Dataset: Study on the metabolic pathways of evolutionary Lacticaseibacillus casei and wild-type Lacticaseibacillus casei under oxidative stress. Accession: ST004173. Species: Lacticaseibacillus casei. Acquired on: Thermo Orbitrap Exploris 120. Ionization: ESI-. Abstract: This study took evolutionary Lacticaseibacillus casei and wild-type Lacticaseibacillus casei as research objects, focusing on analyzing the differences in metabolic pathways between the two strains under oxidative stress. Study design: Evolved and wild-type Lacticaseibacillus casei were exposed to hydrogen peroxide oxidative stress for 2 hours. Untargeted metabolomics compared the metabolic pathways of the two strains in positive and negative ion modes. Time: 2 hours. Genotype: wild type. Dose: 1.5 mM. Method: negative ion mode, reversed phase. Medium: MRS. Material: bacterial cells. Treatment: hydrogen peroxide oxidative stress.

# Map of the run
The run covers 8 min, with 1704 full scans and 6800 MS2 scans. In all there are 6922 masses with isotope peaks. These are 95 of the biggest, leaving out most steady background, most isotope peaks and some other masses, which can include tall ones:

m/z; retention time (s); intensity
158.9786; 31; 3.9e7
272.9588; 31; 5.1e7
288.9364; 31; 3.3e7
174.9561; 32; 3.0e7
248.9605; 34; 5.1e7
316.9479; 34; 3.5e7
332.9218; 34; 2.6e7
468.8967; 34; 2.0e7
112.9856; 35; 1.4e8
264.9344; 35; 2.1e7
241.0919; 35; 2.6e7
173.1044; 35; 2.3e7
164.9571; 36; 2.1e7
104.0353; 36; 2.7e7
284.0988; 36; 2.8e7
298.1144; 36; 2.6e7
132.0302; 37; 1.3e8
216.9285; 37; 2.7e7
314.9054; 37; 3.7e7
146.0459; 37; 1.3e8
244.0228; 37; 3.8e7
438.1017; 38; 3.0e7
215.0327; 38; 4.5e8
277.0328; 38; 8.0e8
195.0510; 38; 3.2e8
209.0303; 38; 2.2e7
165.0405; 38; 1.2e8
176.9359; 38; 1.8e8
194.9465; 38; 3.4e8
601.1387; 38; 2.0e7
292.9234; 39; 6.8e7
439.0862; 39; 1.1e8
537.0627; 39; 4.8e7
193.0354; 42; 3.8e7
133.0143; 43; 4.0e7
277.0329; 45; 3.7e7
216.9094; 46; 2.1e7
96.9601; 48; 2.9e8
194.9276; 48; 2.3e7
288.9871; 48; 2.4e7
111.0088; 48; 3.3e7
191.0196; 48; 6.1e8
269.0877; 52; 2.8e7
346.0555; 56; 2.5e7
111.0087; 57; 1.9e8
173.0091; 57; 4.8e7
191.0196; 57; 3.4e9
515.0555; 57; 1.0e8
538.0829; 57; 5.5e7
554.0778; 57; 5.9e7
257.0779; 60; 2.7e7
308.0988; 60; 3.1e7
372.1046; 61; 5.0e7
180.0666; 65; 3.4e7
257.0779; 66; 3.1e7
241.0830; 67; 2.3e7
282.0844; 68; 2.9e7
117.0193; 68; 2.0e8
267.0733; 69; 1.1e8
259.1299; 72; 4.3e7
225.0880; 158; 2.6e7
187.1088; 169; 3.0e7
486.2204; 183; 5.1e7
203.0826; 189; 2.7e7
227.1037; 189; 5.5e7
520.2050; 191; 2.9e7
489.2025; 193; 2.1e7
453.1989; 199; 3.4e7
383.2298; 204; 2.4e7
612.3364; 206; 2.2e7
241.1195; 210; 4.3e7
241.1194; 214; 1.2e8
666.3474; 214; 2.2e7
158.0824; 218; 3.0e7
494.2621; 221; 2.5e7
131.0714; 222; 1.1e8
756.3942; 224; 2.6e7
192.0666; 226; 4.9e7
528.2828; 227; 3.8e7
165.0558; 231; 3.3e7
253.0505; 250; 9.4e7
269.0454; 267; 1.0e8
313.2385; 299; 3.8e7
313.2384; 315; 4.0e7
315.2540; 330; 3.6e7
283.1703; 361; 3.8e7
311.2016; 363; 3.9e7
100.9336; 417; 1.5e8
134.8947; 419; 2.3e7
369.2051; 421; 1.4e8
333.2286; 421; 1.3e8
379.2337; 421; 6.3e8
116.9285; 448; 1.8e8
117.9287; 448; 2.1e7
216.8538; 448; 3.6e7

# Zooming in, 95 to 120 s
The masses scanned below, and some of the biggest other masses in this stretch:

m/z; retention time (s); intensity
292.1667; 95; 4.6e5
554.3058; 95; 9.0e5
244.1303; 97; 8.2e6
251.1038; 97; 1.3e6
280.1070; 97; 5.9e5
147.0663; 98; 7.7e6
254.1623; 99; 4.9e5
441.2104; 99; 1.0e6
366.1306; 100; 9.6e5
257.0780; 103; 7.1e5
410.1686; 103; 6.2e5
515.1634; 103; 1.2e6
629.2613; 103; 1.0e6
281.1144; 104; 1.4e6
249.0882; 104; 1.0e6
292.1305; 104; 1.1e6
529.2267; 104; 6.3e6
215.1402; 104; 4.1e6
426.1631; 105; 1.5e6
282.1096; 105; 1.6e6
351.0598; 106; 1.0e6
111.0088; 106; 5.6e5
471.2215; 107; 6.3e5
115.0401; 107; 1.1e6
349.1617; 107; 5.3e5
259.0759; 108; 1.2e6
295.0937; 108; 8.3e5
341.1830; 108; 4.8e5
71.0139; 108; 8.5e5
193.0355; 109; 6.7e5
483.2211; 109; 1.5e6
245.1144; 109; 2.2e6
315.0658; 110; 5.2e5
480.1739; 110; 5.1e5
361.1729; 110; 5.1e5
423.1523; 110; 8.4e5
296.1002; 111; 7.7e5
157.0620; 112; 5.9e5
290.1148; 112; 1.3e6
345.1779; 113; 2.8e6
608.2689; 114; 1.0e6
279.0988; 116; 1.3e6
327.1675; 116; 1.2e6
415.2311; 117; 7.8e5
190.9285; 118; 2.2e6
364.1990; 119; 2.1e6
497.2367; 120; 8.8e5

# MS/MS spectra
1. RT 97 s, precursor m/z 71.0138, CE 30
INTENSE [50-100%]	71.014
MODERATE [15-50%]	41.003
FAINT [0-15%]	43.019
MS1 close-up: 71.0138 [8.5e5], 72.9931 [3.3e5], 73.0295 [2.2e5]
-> Tentatively Acrylic acid, C=CC(=O)O (C3H4O2, [M-H]-). Estimated probability 0.59.
Peaks: 71.014 = C3H3O2- precursor; 43.019 = C2H3O- loss of CO; 41.003 = C2HO- loss of CH2O
Possible structures for C3H4O2 [M-H]- (probability): Acrylic acid, C=CC(=O)O (0.59); something else (0.41)

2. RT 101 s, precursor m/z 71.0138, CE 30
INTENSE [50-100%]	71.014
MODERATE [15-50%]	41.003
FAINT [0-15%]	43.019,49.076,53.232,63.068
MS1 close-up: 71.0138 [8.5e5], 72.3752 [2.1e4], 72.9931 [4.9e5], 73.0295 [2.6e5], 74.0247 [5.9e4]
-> Tentative composition C3H3O2-. Estimated probability 0.84.
Peaks: 71.014 = C3H3O2- precursor; 43.019 = C2H3O- loss of CO; 41.003 = C2HO- loss of CH2O

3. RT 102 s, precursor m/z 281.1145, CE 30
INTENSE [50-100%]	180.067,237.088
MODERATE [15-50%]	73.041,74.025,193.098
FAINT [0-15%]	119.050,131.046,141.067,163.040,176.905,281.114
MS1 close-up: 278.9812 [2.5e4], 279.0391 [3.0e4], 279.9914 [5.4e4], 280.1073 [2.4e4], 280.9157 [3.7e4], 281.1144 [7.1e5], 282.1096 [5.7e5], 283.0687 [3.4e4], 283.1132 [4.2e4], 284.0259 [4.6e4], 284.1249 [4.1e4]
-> [M-H]- of C13H18N2O5; probably Thr-Tyr, CC(O)C(N)C(=O)NC(Cc1ccc(O)cc1)C(=O)O or a near isomer. Estimated probability 0.74. Class: Carboxylic acids and derivatives.
Peaks: 281.114 = C13H17N2O5- precursor; 237.088 = C11H13N2O4- loss of C2H4O; 193.098 = C10H13N2O2- loss of C3H4O3; 180.067 = C9H10NO3-; 163.040 = C9H7O3-; 141.067 = C6H9N2O2-; 131.046 = C4H7N2O3-; 119.050 = C8H7O-; 74.025 = C2H4NO2-; 73.041 = C2H5N2O-

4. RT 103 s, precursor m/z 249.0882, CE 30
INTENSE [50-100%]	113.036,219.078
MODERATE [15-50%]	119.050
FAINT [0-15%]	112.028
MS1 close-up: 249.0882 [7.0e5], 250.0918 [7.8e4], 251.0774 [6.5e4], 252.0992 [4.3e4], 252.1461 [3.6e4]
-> [M-H]- of C12H14N2O4; probably Cyclo-(D-seryl-tyrosyl), O=C1NC(Cc2ccc(O)cc2)C(=O)NC1CO or a near isomer. Estimated probability 0.71. Class: Carboxylic acids and derivatives.
Peaks: 219.078 = C11H11N2O3- loss of CH2O; 119.050 = C8H7O-; 113.036 = C4H5N2O2-

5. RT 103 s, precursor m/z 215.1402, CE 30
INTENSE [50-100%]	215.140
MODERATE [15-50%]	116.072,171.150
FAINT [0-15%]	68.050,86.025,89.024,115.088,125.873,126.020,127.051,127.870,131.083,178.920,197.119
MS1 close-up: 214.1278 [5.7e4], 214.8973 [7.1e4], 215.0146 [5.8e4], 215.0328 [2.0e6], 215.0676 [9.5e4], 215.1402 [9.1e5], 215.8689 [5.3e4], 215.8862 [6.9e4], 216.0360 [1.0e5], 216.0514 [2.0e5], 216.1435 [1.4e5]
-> Tentatively Valylvaline, CC(C)C(N)C(=O)NC(C(=O)O)C(C)C or a related isomer (C10H20N2O3, [M-H]-). Estimated probability 0.60. Class: Carboxylic acids and derivatives. The spectrum may be mixed.
Peaks: 215.140 = C10H19N2O3- precursor; 171.150 = C9H19N2O- loss of CO2; 116.072 = C5H10NO2- loss of C5H9NO; 86.025 = C3H4NO2-; 68.050 = C4H6N-

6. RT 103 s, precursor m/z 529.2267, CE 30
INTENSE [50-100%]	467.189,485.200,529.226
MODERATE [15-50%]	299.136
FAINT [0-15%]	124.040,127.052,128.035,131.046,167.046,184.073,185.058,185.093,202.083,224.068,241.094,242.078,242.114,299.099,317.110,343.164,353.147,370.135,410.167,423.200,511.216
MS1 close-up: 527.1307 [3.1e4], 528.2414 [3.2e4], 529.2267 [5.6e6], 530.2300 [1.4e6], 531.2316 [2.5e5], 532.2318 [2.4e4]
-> Ion formula C21H33N6O10-; adduct and structure open. Estimated probability 1.00.
Peaks: 529.226 = C21H33N6O10- precursor; 511.216 = C21H31N6O9- loss of H2O; 485.200 = C19H29N6O9- loss of C2H4O; 467.189 = C19H27N6O8- loss of C2H6O2; 423.200 = C18H27N6O6-; 410.167 = C17H24N5O7-; 353.147 = C15H21N4O6-; 317.110 = C11H17N4O7-; 299.136 = C12H19N4O5-; 242.114 = C10H16N3O4-; 242.078 = C9H12N3O5-; 241.094 = C9H13N4O4-; 224.068 = C9H10N3O4-; 202.083 = C7H12N3O4-; 185.093 = C8H13N2O3-; 184.073 = C7H10N3O3-; 167.046 = C7H7N2O3-; 131.046 = C4H7N2O3-; 128.035 = C5H6NO3-; 127.052 = C5H7N2O2-

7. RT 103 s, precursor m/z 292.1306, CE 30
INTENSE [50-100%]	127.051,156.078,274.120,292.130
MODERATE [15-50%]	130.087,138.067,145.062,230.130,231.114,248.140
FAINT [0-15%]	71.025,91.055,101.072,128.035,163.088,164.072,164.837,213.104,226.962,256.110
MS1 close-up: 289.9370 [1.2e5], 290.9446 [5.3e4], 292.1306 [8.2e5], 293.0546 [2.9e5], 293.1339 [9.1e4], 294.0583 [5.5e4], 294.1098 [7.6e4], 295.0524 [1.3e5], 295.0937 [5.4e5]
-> [M-H]- of C14H19N3O4; probably Phe-Gln, NC(=O)CCC(NC(=O)C(N)Cc1ccccc1)C(=O)O or a near isomer. Estimated probability 0.87. Class: Carboxylic acids and derivatives.
Peaks: 292.130 = C14H18N3O4- precursor; 274.120 = C14H16N3O3- loss of H2O; 248.140 = C13H18N3O2- loss of CO2; 231.114 = C13H15N2O2- loss of CH3NO2; 230.130 = C13H16N3O- loss of CH2O3; 213.104 = C13H13N2O- loss of CH5NO3; 164.072 = C9H10NO2-; 163.088 = C9H11N2O-; 156.078 = C6H10N3O2-; 145.062 = C5H9N2O3-; 138.067 = C6H8N3O-; 130.087 = C6H12NO2-; 128.035 = C5H6NO3-; 127.051 = C5H7N2O2-; 101.072 = C4H9N2O-; 91.055 = C7H7-; 71.025 = C2H3N2O-

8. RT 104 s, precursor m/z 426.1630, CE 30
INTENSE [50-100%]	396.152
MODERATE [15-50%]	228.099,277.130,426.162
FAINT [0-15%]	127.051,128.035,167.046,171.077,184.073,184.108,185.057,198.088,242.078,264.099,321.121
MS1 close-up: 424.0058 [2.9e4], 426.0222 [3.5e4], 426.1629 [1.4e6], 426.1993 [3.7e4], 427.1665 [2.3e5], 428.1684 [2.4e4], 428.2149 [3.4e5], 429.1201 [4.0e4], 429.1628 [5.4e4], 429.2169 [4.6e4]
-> C17H24N5O8-; most likely C17H25N5O8 as [M-H]-. No structure assigned. Estimated probability 0.99. Class: Polypeptides.
Peaks: 426.162 = C17H24N5O8- precursor; 396.152 = C16H22N5O7- loss of CH2O; 321.121 = C14H17N4O5-; 277.130 = C13H17N4O3-; 264.099 = C12H14N3O4-; 228.099 = C9H14N3O4-; 198.088 = C8H12N3O3-; 185.057 = C7H9N2O4-; 184.073 = C7H10N3O3-; 171.077 = C7H11N2O3-; 167.046 = C7H7N2O3-; 128.035 = C5H6NO3-; 127.051 = C5H7N2O2-
Possible structures for C17H25N5O8 [M-H]- (probability): O=C(O)CNC(=O)C(CO)NC(=O)C1CCCN1C(=O)CNC(=O)C1CCC(=O)N1 (in silico) (0.16); O=C(O)CNC(=O)CNC(=O)C1CCCN1C(=O)C(CO)NC(=O)C1CCC(=O)N1 (in silico) (0.03); something else (0.81)

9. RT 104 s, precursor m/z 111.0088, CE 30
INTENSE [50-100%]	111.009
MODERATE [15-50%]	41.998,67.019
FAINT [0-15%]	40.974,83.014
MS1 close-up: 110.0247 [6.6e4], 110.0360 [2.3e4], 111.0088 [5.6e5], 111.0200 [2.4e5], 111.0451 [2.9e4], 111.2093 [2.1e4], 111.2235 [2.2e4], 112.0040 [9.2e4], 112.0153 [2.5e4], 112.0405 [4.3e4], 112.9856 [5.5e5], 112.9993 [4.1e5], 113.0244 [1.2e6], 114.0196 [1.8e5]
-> Ion formula C5H3O3-; adduct and structure open. Possibly formed in the source. Estimated probability 1.00.
Peaks: 111.009 = C5H3O3- precursor; 83.014 = C4H3O2- loss of CO; 67.019 = C4H3O- loss of CO2

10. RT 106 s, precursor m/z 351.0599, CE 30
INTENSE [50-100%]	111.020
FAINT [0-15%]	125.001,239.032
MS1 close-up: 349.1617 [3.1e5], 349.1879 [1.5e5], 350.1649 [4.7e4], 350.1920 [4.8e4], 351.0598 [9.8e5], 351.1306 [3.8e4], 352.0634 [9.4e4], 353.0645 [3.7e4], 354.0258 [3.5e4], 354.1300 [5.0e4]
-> C11H16N2O9P-; most likely C11H17N2O9P as [M-H]-. No structure assigned. Estimated probability 0.98. Class: Pyrimidine nucleotides.
Peaks: 239.032 = C7H12O7P-; 111.020 = C4H3N2O2-

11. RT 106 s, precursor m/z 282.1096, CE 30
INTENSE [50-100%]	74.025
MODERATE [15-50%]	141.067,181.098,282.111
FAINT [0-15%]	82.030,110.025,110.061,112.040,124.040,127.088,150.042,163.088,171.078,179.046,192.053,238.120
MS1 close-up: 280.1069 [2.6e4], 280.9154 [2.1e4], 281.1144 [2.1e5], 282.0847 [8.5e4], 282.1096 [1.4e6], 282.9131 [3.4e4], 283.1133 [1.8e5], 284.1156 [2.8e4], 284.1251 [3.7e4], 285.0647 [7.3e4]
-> C12H16N3O5-; most likely C12H17N3O5 as [M-H]-. No structure assigned. Estimated probability 0.99.
Peaks: 282.111 = C12H16N3O5- precursor; 238.120 = C11H16N3O3- loss of CO2; 181.098 = C9H13N2O2-; 171.078 = C7H11N2O3-; 163.088 = C9H11N2O-; 141.067 = C6H9N2O2-; 127.088 = C6H11N2O-; 112.040 = C5H6NO2-; 110.025 = C5H4NO2-; 82.030 = C4H4NO-; 74.025 = C2H4NO2-
Possible structures for C12H17N3O5 [M-H]- (probability): O=C(O)CNC(=O)C1CCCN1C(=O)C1CCC(=O)N1 (in silico) (0.22); something else (0.78)

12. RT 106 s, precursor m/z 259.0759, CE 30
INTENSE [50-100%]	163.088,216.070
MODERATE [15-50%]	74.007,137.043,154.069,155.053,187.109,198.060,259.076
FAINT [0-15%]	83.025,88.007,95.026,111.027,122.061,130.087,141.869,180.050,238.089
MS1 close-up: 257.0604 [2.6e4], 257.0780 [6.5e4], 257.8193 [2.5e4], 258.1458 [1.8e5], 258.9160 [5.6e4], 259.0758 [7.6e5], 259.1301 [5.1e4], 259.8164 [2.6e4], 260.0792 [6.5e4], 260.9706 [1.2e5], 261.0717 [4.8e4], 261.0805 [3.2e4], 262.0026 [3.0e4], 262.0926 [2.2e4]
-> Ion formula C10H15N2O4S-; adduct and structure open. Estimated probability 0.96. Class: Biotin and derivatives.
Peaks: 259.076 = C10H15N2O4S- precursor; 216.070 = C9H14NO3S- loss of HNCO; 198.060 = C9H12NO2S- loss of CH3NO2; 187.109 = C8H15N2O3- loss of C2OS; 163.088 = C9H11N2O- loss of CH4O3S; 155.053 = C8H11OS-; 154.069 = C8H12NS-; 137.043 = C8H9S-; 130.087 = C6H12NO2-; 122.061 = C7H8NO-; 111.027 = C6H7S-; 83.025 = C3H3N2O-; 74.007 = C2H4NS-

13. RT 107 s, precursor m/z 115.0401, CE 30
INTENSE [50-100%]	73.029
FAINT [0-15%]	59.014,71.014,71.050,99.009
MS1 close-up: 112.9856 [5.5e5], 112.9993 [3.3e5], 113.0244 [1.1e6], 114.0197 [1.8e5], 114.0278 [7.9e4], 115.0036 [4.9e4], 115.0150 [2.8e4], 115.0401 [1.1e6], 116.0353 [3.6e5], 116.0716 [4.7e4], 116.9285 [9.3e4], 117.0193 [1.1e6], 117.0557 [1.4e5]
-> C5H7O3-; most likely C5H8O3 as [M-H]-. No structure assigned. Estimated probability 0.95.
Peaks: 99.009 = C4H3O3- loss of CH4; 73.029 = C3H5O2- loss of C2H2O; 71.050 = C4H7O- loss of CO2; 71.014 = C3H3O2- loss of C2H4O; 59.014 = C2H3O2- loss of C3H4O
Possible structures for C5H8O3 [M-H]- (probability): 3-hydroxypentane-2,4-dione, CC(=O)C(O)C(C)=O (0.07); 2-hydroxyprop-2-enyl acetate, C=C(O)COC(C)=O (0.04); something else (0.89)

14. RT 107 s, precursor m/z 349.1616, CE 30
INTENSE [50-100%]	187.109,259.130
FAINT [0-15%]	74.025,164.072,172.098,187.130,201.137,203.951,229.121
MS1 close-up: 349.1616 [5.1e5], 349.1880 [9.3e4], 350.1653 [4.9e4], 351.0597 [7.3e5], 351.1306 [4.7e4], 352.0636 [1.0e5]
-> C14H25N2O8-; most likely C14H26N2O8 as [M-H]-. No structure assigned. Estimated probability 0.95. Class: Carboxylic acids and derivatives.
Peaks: 259.130 = C11H19N2O5- loss of C3H6O3; 187.109 = C8H15N2O3-; 172.098 = C8H14NO3-; 164.072 = C9H10NO2-; 74.025 = C2H4NO2-

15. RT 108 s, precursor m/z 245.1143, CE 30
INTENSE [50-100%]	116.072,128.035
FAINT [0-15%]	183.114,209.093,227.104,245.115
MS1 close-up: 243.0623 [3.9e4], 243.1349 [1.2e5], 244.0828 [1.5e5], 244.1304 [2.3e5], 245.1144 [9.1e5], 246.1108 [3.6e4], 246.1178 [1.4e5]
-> Ion formula C10H17N2O5-; adduct and structure open. Estimated probability 1.00. Class: Carboxylic acids and derivatives.
Peaks: 245.115 = C10H17N2O5- precursor; 227.104 = C10H15N2O4- loss of H2O; 209.093 = C10H13N2O3- loss of 2 H2O; 183.114 = C9H15N2O2- loss of CH2O3; 128.035 = C5H6NO3-; 116.072 = C5H10NO2-

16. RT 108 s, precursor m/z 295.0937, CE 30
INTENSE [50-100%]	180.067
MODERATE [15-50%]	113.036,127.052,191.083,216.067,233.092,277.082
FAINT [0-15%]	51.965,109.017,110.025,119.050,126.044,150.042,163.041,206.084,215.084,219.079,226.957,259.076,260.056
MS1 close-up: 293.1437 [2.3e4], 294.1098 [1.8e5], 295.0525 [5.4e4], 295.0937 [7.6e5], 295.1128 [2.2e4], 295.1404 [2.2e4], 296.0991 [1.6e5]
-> Ion formula C13H15N2O6-; adduct and structure open. Estimated probability 1.00. Class: Carboxylic acids and derivatives.
Peaks: 277.082 = C13H13N2O5- loss of H2O; 260.056 = C13H10NO5- loss of H2O + NH3; 233.092 = C12H13N2O3- loss of CH2O3; 216.067 = C12H10NO3- loss of CH5NO3; 191.083 = C10H11N2O2-; 180.067 = C9H10NO3-; 163.041 = C9H7O3-; 127.052 = C5H7N2O2-; 113.036 = C4H5N2O2-; 110.025 = C5H4NO2-

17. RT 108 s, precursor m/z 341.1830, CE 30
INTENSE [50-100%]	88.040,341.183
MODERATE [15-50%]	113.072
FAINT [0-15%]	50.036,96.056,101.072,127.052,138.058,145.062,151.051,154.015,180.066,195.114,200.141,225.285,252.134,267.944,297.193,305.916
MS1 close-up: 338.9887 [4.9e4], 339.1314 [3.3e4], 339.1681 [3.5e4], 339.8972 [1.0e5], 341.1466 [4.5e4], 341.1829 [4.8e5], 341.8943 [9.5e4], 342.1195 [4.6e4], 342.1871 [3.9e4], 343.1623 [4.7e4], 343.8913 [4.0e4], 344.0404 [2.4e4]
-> C15H25N4O5-; most likely C15H26N4O5 as [M-H]-. No structure assigned. Estimated probability 0.99. Class: Polypeptides.
Peaks: 341.183 = C15H25N4O5- precursor; 297.193 = C14H25N4O3- loss of CO2; 200.141 = C9H18N3O2-; 195.114 = C10H15N2O2-; 180.066 = C9H10NO3-; 154.015 = C6H4NO4-; 151.051 = C7H7N2O2-; 145.062 = C5H9N2O3-; 127.052 = C5H7N2O2-; 113.072 = C5H9N2O-; 101.072 = C4H9N2O-; 96.056 = C4H6N3-; 88.040 = C3H6NO2-
Possible structures for C15H26N4O5 [M-H]- (probability): CC(NC(=O)CNC(=O)C(NC(=O)C1CCCN1)C(C)C)C(=O)O (in silico) (0.18); something else (0.82)

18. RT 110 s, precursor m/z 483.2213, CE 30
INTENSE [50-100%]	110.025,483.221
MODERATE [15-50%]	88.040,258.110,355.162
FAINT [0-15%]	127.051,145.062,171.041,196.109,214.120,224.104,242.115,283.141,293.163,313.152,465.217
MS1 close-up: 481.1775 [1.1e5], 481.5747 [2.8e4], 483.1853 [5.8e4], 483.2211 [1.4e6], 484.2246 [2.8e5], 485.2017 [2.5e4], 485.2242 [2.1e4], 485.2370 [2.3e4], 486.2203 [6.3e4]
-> C20H31N6O8-; most likely C20H32N6O8 as [M-H]-. No structure assigned. Estimated probability 0.97. Class: Polypeptides.
Peaks: 483.221 = C20H31N6O8- precursor; 355.162 = C15H23N4O6-; 313.152 = C13H21N4O5-; 283.141 = C12H19N4O4-; 258.110 = C10H16N3O5-; 224.104 = C10H14N3O3-; 214.120 = C9H16N3O3-; 171.041 = C6H7N2O4-; 145.062 = C5H9N2O3-; 127.051 = C5H7N2O2-; 110.025 = C5H4NO2-; 88.040 = C3H6NO2-

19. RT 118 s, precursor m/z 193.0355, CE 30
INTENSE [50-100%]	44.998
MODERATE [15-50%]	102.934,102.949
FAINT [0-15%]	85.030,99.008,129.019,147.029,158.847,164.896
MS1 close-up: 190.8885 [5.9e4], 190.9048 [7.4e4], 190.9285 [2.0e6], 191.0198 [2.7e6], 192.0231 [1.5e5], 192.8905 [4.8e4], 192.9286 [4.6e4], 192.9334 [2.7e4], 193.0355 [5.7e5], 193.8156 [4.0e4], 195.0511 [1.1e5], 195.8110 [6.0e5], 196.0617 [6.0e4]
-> Ion formula C6H9O7-; adduct and structure open. Estimated probability 1.00.
Peaks: 147.029 = C5H7O5- loss of CH2O2; 129.019 = C5H5O4- loss of CH2O2 + H2O; 99.008 = C4H3O3- loss of C2H6O4; 85.030 = C4H5O2-; 44.998 = CHO2-

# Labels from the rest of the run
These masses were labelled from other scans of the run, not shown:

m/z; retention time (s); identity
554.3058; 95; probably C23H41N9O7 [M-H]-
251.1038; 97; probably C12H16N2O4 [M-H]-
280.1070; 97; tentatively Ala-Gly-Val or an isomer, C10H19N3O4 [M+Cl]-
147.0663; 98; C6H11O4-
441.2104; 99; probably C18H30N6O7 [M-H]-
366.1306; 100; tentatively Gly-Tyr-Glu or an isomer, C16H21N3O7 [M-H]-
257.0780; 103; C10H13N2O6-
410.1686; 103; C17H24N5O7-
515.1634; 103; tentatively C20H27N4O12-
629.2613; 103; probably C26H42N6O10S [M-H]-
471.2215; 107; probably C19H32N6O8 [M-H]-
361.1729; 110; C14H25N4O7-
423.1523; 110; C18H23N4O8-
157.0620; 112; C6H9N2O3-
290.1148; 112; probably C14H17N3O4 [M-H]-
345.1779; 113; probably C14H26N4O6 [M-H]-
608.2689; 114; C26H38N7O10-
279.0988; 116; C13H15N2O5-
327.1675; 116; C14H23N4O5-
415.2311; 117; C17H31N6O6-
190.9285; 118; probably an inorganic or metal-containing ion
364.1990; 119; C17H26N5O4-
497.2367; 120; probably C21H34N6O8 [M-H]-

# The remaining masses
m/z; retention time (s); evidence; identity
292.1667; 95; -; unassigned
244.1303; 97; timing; probably [M-H]- of the molecule that gives 280.1070 (tentatively Ala-Gly-Val or an isomer)
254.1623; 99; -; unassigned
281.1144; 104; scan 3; likely Thr-Tyr or an isomer, C13H18N2O5 [M-H]-
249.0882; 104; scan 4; likely Cyclo-(D-seryl-tyrosyl) or an isomer, C12H14N2O4 [M-H]-
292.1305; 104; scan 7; likely Phe-Gln or an isomer, C14H19N3O4 [M-H]-
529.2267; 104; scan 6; C21H33N6O10-
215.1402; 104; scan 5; tentatively Valylvaline or an isomer, C10H20N2O3 [M-H]- (the spectrum may be mixed)
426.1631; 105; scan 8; probably C17H25N5O8 [M-H]-
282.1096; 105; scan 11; probably C12H17N3O5 [M-H]-
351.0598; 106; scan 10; probably C11H17N2O9P [M-H]-
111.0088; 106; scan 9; C5H3O3-
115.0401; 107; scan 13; probably C5H8O3 [M-H]-
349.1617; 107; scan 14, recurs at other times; probably C14H26N2O8 [M-H]- (perhaps background, or a peak's tail)
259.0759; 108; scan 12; C10H15N2O4S-
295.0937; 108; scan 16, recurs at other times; C13H15N2O6- (perhaps background, or a peak's tail)
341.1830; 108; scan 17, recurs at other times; probably C15H26N4O5 [M-H]- (perhaps background, or a peak's tail)
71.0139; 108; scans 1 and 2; tentatively Acrylic acid, C3H4O2 [M-H]-
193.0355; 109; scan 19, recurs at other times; C6H9O7- (perhaps background, or a peak's tail)
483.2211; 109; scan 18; probably C20H32N6O8 [M-H]-
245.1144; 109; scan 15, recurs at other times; C10H17N2O5- (perhaps background, or a peak's tail)
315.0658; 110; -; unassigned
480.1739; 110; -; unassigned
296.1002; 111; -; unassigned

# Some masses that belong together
- At 97 s, 2 masses probably come from one molecule, tentatively Ala-Gly-Val or an isomer (C10H19N3O4): 280.1070 [M+Cl]- and 244.1303 [M-H]-.